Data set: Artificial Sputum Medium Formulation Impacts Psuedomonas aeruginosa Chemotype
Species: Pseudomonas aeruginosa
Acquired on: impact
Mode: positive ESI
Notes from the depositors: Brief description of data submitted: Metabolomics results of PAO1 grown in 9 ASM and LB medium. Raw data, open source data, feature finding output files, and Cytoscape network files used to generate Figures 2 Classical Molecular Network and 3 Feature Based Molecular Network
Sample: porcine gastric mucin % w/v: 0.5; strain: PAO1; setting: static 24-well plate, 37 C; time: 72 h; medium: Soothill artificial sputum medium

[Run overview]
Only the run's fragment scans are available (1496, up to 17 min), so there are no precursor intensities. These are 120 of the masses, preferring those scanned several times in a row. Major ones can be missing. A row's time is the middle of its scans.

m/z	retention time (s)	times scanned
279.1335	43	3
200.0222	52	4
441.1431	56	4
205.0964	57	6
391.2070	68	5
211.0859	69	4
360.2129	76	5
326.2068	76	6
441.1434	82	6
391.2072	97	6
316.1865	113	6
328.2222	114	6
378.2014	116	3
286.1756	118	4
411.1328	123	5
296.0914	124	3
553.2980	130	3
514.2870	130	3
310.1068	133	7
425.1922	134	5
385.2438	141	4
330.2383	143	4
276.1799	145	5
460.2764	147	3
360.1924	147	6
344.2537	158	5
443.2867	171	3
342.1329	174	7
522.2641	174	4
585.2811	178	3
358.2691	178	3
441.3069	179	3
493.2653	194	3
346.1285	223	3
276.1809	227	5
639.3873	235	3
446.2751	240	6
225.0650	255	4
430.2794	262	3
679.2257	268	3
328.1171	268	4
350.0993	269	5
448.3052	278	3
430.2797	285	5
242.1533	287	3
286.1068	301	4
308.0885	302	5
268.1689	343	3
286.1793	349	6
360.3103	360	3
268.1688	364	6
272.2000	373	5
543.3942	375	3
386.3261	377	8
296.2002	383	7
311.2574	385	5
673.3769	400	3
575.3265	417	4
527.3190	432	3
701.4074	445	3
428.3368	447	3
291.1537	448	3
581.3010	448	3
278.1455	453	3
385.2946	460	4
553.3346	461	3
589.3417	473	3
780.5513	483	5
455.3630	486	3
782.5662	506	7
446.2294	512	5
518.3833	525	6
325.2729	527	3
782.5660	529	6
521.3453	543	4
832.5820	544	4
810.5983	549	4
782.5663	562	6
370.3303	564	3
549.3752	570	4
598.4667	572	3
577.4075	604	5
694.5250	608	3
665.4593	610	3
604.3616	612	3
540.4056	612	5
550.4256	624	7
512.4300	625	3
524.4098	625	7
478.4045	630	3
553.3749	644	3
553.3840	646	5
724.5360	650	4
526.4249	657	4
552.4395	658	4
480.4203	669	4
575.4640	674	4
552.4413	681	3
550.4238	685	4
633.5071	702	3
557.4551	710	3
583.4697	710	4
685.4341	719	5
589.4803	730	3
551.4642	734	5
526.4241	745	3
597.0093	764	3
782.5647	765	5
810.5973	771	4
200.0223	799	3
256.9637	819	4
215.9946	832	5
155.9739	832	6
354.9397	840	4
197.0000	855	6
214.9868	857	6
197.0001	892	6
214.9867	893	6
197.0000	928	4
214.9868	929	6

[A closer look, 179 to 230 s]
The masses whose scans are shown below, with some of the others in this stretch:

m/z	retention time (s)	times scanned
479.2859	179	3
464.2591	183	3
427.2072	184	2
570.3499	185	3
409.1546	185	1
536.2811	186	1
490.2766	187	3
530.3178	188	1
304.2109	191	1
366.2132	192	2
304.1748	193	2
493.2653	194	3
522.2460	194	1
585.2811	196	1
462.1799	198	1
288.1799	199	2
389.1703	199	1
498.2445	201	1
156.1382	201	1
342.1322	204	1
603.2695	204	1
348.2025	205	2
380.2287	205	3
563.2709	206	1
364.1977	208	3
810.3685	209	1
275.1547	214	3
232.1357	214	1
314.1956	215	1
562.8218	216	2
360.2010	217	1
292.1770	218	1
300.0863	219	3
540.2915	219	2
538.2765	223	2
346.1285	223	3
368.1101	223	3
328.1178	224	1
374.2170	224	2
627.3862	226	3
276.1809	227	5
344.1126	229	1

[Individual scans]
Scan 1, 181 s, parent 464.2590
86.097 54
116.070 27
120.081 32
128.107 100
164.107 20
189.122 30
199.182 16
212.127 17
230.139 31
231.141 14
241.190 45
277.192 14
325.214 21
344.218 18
Low-mass fragments fit 164.107 C10H14NO+, 128.107 C7H14NO+, 120.081 C8H10N+, 116.070 C5H10NO2+, 86.097 C5H12N+.

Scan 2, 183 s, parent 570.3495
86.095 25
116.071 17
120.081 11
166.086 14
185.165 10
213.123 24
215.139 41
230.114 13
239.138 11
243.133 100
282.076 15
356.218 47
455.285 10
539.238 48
Tentative composition C27H48N5O8+. This spectrum alone may not be enough to confirm it. (p = 0.53).
Peak formulas, by exact mass: 455.285 C22H39N4O6+; 356.218 C17H30N3O5+; 243.133 C11H19N2O4+; 239.138 C12H19N2O3+; 215.139 C10H19N2O3+; 213.123 C10H17N2O3+; 185.165 C10H21N2O+; 166.086 C9H12NO2+; 120.081 C8H10N+; 116.071 C5H10NO2+; 86.095 C5H12N+

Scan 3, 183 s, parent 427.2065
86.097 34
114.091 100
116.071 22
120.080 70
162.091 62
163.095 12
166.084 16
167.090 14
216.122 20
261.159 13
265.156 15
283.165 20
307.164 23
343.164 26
Ion C20H31N2O8+, likely [M+H]+ of C20H30N2O8; structure open. This scan alone may not settle the call. (p = 0.87).
Peak formulas, by exact mass: 343.164 C19H23N2O4+; 307.164 C16H23N2O4+; 283.165 C14H23N2O4+; 261.159 C15H21N2O2+; 216.122 C10H18NO4+; 162.091 C10H12NO+; 120.080 C8H10N+; 116.071 C5H10NO2+; 114.091 C6H12NO+

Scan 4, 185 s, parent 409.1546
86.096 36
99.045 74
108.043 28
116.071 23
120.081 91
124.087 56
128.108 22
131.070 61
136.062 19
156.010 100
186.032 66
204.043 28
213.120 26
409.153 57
Ion C18H25N4O5S+, likely [M+H]+ of C18H24N4O5S; structure open. (p = 0.85). Class: Benzene and substituted derivatives.
Peak formulas, by exact mass: 409.153 C18H25N4O5S+ precursor; 213.120 C5H17N4O5+; 156.010 C6H6NO2S+; 136.062 C7H8N2O+•; 131.070 C6H11O3+; 124.087 C6H10N3+; 120.081 C8H10N+; 116.071 C5H10NO2+; 108.043 C6H6NO+; 86.096 C5H12N+

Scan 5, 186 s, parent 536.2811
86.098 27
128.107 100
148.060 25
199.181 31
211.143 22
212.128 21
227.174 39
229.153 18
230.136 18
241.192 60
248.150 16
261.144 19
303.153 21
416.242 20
Low-mass fragments fit 128.107 C7H14NO+.

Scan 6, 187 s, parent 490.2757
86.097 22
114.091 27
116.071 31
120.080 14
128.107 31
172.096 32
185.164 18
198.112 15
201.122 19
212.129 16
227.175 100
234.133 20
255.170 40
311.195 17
Ion C22H40N3O9+, likely [M+H]+ of C22H39N3O9; structure open. (p = 0.80). Class: Carboxylic acids and derivatives. This scan alone may not settle the call.
Peak formulas, by exact mass: 311.195 C16H27N2O4+; 255.170 C13H23N2O3+; 234.133 C10H20NO5+; 227.175 C12H23N2O2+; 212.129 C11H18NO3+; 201.122 C9H17N2O3+; 198.112 C10H16NO3+; 185.164 C10H21N2O+; 172.096 C8H14NO3+; 128.107 C7H14NO+; 120.080 C8H10N+; 116.071 C5H10NO2+; 114.091 C6H12NO+; 86.097 C5H12N+

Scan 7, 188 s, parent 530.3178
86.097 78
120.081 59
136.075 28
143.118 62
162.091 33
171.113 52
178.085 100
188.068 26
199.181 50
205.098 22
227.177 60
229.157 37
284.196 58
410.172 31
Low-mass fragments fit 143.118 C7H15N2O+, 120.081 C8H10N+, 86.097 C5H12N+.

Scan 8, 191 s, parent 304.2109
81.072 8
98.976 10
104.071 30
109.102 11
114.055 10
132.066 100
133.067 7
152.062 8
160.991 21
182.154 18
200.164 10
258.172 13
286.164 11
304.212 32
Low-mass fragments fit 132.066 C5H10NO3+, 114.055 C5H8NO2+, 109.102 C8H13+.

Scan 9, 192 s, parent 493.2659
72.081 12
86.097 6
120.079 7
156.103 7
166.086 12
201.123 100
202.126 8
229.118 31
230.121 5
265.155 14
Composition C24H37N4O7+; not identified further. (p = 0.94). Class: Polypeptides.
Peak formulas, by exact mass: 265.155 C14H21N2O3+; 229.118 C10H17N2O4+; 201.123 C9H17N2O3+; 166.086 C9H12NO2+; 86.097 C5H12N+; 72.081 C4H10N+

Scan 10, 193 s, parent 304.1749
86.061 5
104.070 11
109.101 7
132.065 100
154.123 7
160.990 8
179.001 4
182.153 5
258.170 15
Tentative composition C14H26NO6+. (p = 0.66).
Peak formulas, by exact mass: 258.170 C13H24NO4+ (CH2O2 lost); 182.153 C11H20NO+; 154.123 C9H16NO+; 132.065 C5H10NO3+; 109.101 C8H13+; 104.070 C4H10NO2+

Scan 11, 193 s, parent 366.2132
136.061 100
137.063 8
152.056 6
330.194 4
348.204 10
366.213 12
Tentative composition C17H28N5O4+. (p = 0.72).
Peak formulas, by exact mass: 366.213 C17H28N5O4+ precursor; 152.056 C5H6N5O+; 136.061 C5H6N5+

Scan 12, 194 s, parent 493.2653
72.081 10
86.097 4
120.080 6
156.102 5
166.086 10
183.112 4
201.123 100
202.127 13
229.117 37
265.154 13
Ion C24H37N4O7+, likely [M+H]+ of C24H36N4O7; structure open. (p = 0.94). Class: Polypeptides.
Peak formulas, by exact mass: 265.154 C14H21N2O3+; 229.117 C10H17N2O4+; 201.123 C9H17N2O3+; 183.112 C9H15N2O2+; 166.086 C9H12NO2+; 156.102 C8H14NO2+; 120.080 C8H10N+; 86.097 C5H12N+; 72.081 C4H10N+
Ranked candidates for C24H36N4O7 [M+H]+: CCC(C)C(NC(=O)C(N)CC(=O)O)C(=O)NC(C(=O)NC(Cc1ccccc1)C(=O)O)C(C)C (in silico) 8%; CC(C)CC(NC(=O)C(N)CC(=O)O)C(=O)NC(C(=O)NC(Cc1ccccc1)C(=O)O)C(C)C (in silico) 3%; none of these 89%

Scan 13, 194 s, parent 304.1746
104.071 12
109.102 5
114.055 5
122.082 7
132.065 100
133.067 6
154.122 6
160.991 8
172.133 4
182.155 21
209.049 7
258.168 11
Tentative composition C14H26NO6+. (p = 0.66).
Peak formulas, by exact mass: 258.168 C13H24NO4+ (CH2O2 lost); 172.133 C9H18NO2+; 154.122 C9H16NO+; 132.065 C5H10NO3+; 122.082 C4H12NO3+; 114.055 C5H8NO2+; 109.102 C8H13+; 104.071 C4H10NO2+

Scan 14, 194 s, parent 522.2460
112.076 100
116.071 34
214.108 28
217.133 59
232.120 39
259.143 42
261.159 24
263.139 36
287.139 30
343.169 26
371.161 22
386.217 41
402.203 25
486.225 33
Ion C25H36N3O9+, likely [M+H]+ of C25H35N3O9; structure open. (p = 0.86).
Peak formulas, by exact mass: 486.225 C25H32N3O7+ (2 H2O lost); 386.217 C19H32NO7+; 371.161 C20H23N2O5+; 287.139 C16H19N2O3+; 263.139 C14H19N2O3+; 261.159 C15H21N2O2+; 259.143 C15H19N2O2+; 232.120 C13H16N2O2+•; 217.133 C13H17N2O+; 214.108 C10H16NO4+; 116.071 C5H10NO2+; 112.076 C6H10NO+
Ranked candidates for C25H35N3O9 [M+H]+: O=C(CN1CCCC1C(=O)NC(Cc1ccccc1)C(=O)N1CCCC1C(=O)O)C(O)C(O)C(O)CO (in silico) 16%; none of these 84%

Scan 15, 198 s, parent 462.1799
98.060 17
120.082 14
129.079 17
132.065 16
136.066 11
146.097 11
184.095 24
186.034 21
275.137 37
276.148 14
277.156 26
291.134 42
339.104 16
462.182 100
Low-mass fragments fit 132.065 C5H10NO3+, 98.060 C5H8NO+.

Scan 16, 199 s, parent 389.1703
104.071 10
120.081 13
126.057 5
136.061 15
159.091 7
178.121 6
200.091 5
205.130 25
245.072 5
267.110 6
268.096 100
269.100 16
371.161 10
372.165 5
[M+H]+ of C20H24N2O6; best candidate, uncertain: O=C(NC(CO)(CO)CO)c1cc2cc3c4c(c2oc1=O)CCCN4CCC3. (p = 0.58).
Peak formulas, by exact mass: 371.161 C20H23N2O5+ (H2O lost); 268.096 C16H14NO3+; 200.091 C9H14NO4+; 159.091 C10H11N2+; 120.081 C8H10N+; 104.071 C4H10NO2+
Ranked candidates for C20H24N2O6 [M+H]+: O=C(NC(CO)(CO)CO)c1cc2cc3c4c(c2oc1=O)CCCN4CCC3 58%; none of these 42%

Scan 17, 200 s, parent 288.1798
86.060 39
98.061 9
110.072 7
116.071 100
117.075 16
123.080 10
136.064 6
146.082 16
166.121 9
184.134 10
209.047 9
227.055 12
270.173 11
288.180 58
Ion C14H26NO5+, likely [M+H]+ of C14H25NO5; structure open. (p = 0.77).
Peak formulas, by exact mass: 288.180 C14H26NO5+ precursor; 184.134 C10H18NO2+; 146.082 C6H12NO3+; 123.080 C8H11O+; 116.071 C5H10NO2+; 86.060 C4H8NO+

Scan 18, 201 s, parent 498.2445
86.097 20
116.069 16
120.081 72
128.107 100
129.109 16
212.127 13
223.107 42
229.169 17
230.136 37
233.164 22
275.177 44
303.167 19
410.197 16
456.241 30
Tentative composition C23H36N3O9+. This scan alone may not settle the call. (p = 0.72).
Peak formulas, by exact mass: 275.177 C21H23+; 233.164 C14H21N2O+; 229.169 C15H21N2+; 223.107 C11H15N2O3+; 212.127 C11H18NO3+; 128.107 C7H14NO+; 120.081 C8H10N+

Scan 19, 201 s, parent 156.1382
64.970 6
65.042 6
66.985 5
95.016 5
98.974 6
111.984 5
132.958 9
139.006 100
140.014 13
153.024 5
Tentative composition C9H18NO+. Some main peaks are unassigned, so the spectrum may be mixed.

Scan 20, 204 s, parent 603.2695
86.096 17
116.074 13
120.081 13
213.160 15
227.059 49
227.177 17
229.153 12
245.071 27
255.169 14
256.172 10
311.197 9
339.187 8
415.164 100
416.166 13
Low-mass fragments fit 120.081 C8H10N+, 86.096 C5H12N+.

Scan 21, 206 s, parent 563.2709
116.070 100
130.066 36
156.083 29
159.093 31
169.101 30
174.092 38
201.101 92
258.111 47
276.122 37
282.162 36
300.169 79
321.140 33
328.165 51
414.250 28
Low-mass fragments fit 169.101 C13H13+, 116.070 C5H10NO2+.

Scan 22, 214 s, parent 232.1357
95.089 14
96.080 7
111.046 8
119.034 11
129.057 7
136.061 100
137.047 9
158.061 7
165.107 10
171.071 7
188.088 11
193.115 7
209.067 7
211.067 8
Low-mass fragments fit 96.080 C6H10N+.

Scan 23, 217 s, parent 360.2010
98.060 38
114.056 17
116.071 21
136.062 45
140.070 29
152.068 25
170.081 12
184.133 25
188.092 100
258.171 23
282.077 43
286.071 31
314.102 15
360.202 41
Low-mass fragments fit 170.081 C8H12NO3+, 116.071 C5H10NO2+, 114.056 C5H8NO2+.

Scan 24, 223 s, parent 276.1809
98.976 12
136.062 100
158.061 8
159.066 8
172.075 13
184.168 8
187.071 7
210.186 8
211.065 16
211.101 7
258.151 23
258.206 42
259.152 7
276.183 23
No annotation.

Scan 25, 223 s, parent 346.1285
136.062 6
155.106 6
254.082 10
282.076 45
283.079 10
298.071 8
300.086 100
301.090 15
Ion C18H20NO6+, likely [M+H]+ of C18H19NO6; structure open. (p = 0.85).
Peak formulas, by exact mass: 300.086 C16H14NO5+ (C2H6O lost); 298.071 C16H12NO5+; 282.076 C16H12NO4+; 254.082 C15H12NO3+ (C3H8O3 lost); 155.106 C9H15O2+

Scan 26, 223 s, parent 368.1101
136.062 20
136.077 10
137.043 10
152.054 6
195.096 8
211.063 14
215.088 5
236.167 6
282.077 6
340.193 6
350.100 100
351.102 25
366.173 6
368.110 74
Comes out with scan 25, and the two masses fit one molecule, C18H19NO6, as [M+H]+ there and [M+Na]+ here. Without that clue: Tentative composition C20H18NO6+. This scan alone may not settle the call. (p = 0.75).
Peak formulas, by exact mass: 368.110 C20H18NO6+ precursor; 350.100 C20H16NO5+ (H2O lost); 211.063 C13H9NO2+•; 152.054 C4H10NO5+; 137.043 C4H9O5+

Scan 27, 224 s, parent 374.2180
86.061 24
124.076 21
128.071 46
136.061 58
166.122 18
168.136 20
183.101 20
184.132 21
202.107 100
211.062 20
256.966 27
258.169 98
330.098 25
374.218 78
Low-mass fragments fit 128.071 C6H10NO2+, 124.076 C7H10NO+. Formula candidates: C18H32NO7+ 0.11.

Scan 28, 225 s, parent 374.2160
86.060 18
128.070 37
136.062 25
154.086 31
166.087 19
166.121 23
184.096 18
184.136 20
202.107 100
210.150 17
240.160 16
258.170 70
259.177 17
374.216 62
Low-mass fragments fit 154.086 C8H12NO2+, 86.060 C4H8NO+.

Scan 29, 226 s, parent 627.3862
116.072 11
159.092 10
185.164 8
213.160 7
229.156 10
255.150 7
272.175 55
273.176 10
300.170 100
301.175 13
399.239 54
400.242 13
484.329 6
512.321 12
Ion C33H51N6O6+, likely [M+H]+ of C33H50N6O6; structure open. (p = 0.94). Class: Polypeptides.
Peak formulas, by exact mass: 512.321 C28H42N5O4+; 399.239 C22H31N4O3+; 300.170 C17H22N3O2+; 272.175 C16H22N3O+; 255.150 C16H19N2O+; 213.160 C11H21N2O2+; 185.164 C10H21N2O+; 159.092 C10H11N2+

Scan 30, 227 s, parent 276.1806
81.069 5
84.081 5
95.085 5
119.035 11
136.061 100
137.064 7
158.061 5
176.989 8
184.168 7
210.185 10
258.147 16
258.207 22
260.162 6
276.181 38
Low-mass fragments fit 95.085 C7H11+.

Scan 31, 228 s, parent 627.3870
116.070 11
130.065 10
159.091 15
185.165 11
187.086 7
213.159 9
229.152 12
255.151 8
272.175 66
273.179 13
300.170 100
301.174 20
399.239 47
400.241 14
Ion C33H51N6O6+, likely [M+H]+ of C33H50N6O6; structure open. (p = 0.93).
Peak formulas, by exact mass: 399.239 C22H31N4O3+; 300.170 C17H22N3O2+; 272.175 C16H22N3O+; 213.159 C11H21N2O2+; 187.086 C11H11N2O+; 185.165 C10H21N2O+; 159.091 C10H11N2+; 130.065 C9H8N+; 116.070 C5H10NO2+

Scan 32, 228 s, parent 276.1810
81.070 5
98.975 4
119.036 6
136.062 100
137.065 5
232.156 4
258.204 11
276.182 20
No confident match or formula.

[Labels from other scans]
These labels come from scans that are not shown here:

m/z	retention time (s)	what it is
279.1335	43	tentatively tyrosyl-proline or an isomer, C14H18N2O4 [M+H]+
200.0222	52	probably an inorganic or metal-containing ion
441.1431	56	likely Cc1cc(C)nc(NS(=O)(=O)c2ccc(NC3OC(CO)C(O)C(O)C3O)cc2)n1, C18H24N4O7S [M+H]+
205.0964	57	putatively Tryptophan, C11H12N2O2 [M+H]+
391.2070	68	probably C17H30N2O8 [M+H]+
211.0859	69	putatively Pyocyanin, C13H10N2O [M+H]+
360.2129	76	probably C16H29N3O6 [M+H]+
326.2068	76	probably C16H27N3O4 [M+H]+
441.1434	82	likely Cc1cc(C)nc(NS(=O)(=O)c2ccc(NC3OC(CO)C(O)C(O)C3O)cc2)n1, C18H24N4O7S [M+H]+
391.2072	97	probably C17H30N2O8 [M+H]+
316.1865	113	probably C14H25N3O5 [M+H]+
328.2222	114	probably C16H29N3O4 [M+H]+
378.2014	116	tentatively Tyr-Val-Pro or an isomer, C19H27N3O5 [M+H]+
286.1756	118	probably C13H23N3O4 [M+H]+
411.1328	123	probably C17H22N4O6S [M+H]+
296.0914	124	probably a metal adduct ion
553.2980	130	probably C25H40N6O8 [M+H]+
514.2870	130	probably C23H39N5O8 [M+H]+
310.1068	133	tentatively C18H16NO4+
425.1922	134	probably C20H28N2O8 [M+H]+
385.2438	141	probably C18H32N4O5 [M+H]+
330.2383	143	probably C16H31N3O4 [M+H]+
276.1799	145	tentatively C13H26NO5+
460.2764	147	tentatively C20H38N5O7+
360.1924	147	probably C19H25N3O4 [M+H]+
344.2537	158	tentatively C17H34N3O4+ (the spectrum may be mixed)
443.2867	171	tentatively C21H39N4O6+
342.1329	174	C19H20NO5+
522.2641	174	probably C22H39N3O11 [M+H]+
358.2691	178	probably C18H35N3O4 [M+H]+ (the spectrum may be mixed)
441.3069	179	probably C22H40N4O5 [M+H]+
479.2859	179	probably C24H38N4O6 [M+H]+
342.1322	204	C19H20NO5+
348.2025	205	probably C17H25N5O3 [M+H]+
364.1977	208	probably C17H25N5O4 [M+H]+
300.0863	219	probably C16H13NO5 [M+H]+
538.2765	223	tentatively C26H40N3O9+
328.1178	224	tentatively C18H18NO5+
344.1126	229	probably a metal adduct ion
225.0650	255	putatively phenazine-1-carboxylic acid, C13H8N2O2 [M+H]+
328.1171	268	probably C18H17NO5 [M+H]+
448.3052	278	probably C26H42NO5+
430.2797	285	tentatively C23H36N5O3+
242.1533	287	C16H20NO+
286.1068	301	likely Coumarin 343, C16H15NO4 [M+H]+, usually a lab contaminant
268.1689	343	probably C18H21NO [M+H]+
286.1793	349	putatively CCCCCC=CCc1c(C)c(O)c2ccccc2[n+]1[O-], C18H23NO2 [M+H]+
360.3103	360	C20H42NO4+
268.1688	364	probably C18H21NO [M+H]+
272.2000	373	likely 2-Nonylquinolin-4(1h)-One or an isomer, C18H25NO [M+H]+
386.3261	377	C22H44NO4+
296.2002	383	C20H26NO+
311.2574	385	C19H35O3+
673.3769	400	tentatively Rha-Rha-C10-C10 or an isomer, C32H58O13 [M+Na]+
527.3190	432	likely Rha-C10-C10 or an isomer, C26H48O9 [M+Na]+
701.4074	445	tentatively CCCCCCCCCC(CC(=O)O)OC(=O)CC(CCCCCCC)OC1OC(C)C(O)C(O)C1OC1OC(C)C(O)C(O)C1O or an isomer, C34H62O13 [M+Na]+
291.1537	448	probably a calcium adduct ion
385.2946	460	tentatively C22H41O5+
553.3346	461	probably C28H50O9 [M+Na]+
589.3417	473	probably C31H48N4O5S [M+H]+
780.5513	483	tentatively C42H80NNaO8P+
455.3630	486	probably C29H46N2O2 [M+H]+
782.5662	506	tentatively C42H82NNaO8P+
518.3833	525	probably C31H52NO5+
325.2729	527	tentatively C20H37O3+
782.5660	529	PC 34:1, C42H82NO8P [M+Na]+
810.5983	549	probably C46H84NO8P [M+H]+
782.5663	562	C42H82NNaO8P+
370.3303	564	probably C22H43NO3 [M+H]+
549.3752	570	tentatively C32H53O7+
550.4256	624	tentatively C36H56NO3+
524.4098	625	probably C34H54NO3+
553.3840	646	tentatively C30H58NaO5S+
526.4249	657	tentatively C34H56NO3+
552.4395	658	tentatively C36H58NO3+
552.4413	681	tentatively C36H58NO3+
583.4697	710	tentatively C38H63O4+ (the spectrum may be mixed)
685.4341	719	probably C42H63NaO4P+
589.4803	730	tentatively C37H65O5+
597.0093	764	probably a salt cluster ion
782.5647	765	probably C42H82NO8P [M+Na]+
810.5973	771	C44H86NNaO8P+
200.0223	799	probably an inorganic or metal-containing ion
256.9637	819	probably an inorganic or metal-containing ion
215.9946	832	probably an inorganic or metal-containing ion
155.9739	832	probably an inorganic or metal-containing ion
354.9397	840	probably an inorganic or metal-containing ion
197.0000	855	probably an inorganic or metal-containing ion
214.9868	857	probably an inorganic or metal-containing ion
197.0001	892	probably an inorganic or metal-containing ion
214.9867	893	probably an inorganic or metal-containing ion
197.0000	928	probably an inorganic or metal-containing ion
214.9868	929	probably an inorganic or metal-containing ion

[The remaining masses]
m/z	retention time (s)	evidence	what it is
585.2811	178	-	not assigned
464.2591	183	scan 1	not assigned
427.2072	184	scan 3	probably C20H30N2O8 [M+H]+
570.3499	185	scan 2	tentatively C27H48N5O8+
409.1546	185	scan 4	probably C18H24N4O5S [M+H]+
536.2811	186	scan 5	not assigned
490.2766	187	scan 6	probably C22H39N3O9 [M+H]+
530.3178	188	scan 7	not assigned
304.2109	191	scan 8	not assigned
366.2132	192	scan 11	tentatively C17H28N5O4+
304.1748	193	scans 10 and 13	tentatively C14H26NO6+
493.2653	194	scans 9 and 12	probably C24H36N4O7 [M+H]+
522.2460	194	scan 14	probably C25H35N3O9 [M+H]+
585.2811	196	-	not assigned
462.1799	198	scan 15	not assigned
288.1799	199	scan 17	probably C14H25NO5 [M+H]+
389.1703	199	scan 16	tentatively O=C(NC(CO)(CO)CO)c1cc2cc3c4c(c2oc1=O)CCCN4CCC3, C20H24N2O6 [M+H]+
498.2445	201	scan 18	tentatively C23H36N3O9+
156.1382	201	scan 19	tentatively C9H18NO+ (the spectrum may be mixed)
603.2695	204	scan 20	not assigned
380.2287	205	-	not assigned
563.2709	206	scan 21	not assigned
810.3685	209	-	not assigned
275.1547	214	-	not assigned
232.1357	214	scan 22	not assigned
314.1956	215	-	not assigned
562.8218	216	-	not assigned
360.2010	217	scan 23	not assigned
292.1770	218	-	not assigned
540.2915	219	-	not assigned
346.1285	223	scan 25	probably C18H19NO6 [M+H]+
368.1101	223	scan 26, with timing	tentatively C20H18NO6+, though it may just be [M+Na]+ of the molecule that gives 346.1285 (C18H19NO6)
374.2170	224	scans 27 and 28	not assigned
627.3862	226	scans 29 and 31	probably C33H50N6O6 [M+H]+
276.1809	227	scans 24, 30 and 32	not assigned
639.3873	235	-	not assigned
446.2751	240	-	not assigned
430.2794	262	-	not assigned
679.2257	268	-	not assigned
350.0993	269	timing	probably [M+Na]+ of the molecule that gives 328.1171 (C18H17NO5)
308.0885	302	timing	probably [M+Na]+ of the molecule that gives 286.1068 (likely Coumarin 343), usually a lab contaminant
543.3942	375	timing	probably [2M+H]+ of the molecule that gives 272.2000 (likely 2-Nonylquinolin-4(1h)-One or an isomer)
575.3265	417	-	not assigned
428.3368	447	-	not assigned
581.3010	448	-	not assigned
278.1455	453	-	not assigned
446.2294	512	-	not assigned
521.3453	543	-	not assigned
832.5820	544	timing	probably [M+Na]+ of the molecule that gives 810.5983 (C46H84NO8P)
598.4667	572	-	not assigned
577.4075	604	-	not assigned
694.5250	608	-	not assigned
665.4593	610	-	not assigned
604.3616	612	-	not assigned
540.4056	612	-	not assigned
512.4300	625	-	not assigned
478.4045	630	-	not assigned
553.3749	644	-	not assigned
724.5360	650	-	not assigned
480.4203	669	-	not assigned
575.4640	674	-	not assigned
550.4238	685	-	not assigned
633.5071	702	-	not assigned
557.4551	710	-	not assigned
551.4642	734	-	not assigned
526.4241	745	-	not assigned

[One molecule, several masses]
- At 268 s, 2 masses probably come from one molecule, C18H17NO5: 328.1171 [M+H]+ and 350.0993 [M+Na]+.
- At 301 s, 2 masses probably come from one molecule, likely Coumarin 343 (C16H15NO4), usually a lab contaminant: 286.1068 [M+H]+ and 308.0885 [M+Na]+.
- At 373 s, 2 masses probably come from one molecule, likely 2-Nonylquinolin-4(1h)-One or an isomer (C18H25NO): 272.2000 [M+H]+ and 543.3942 [2M+H]+.
- At 549 s, 2 masses probably come from one molecule, C46H84NO8P: 810.5983 [M+H]+ and 832.5820 [M+Na]+.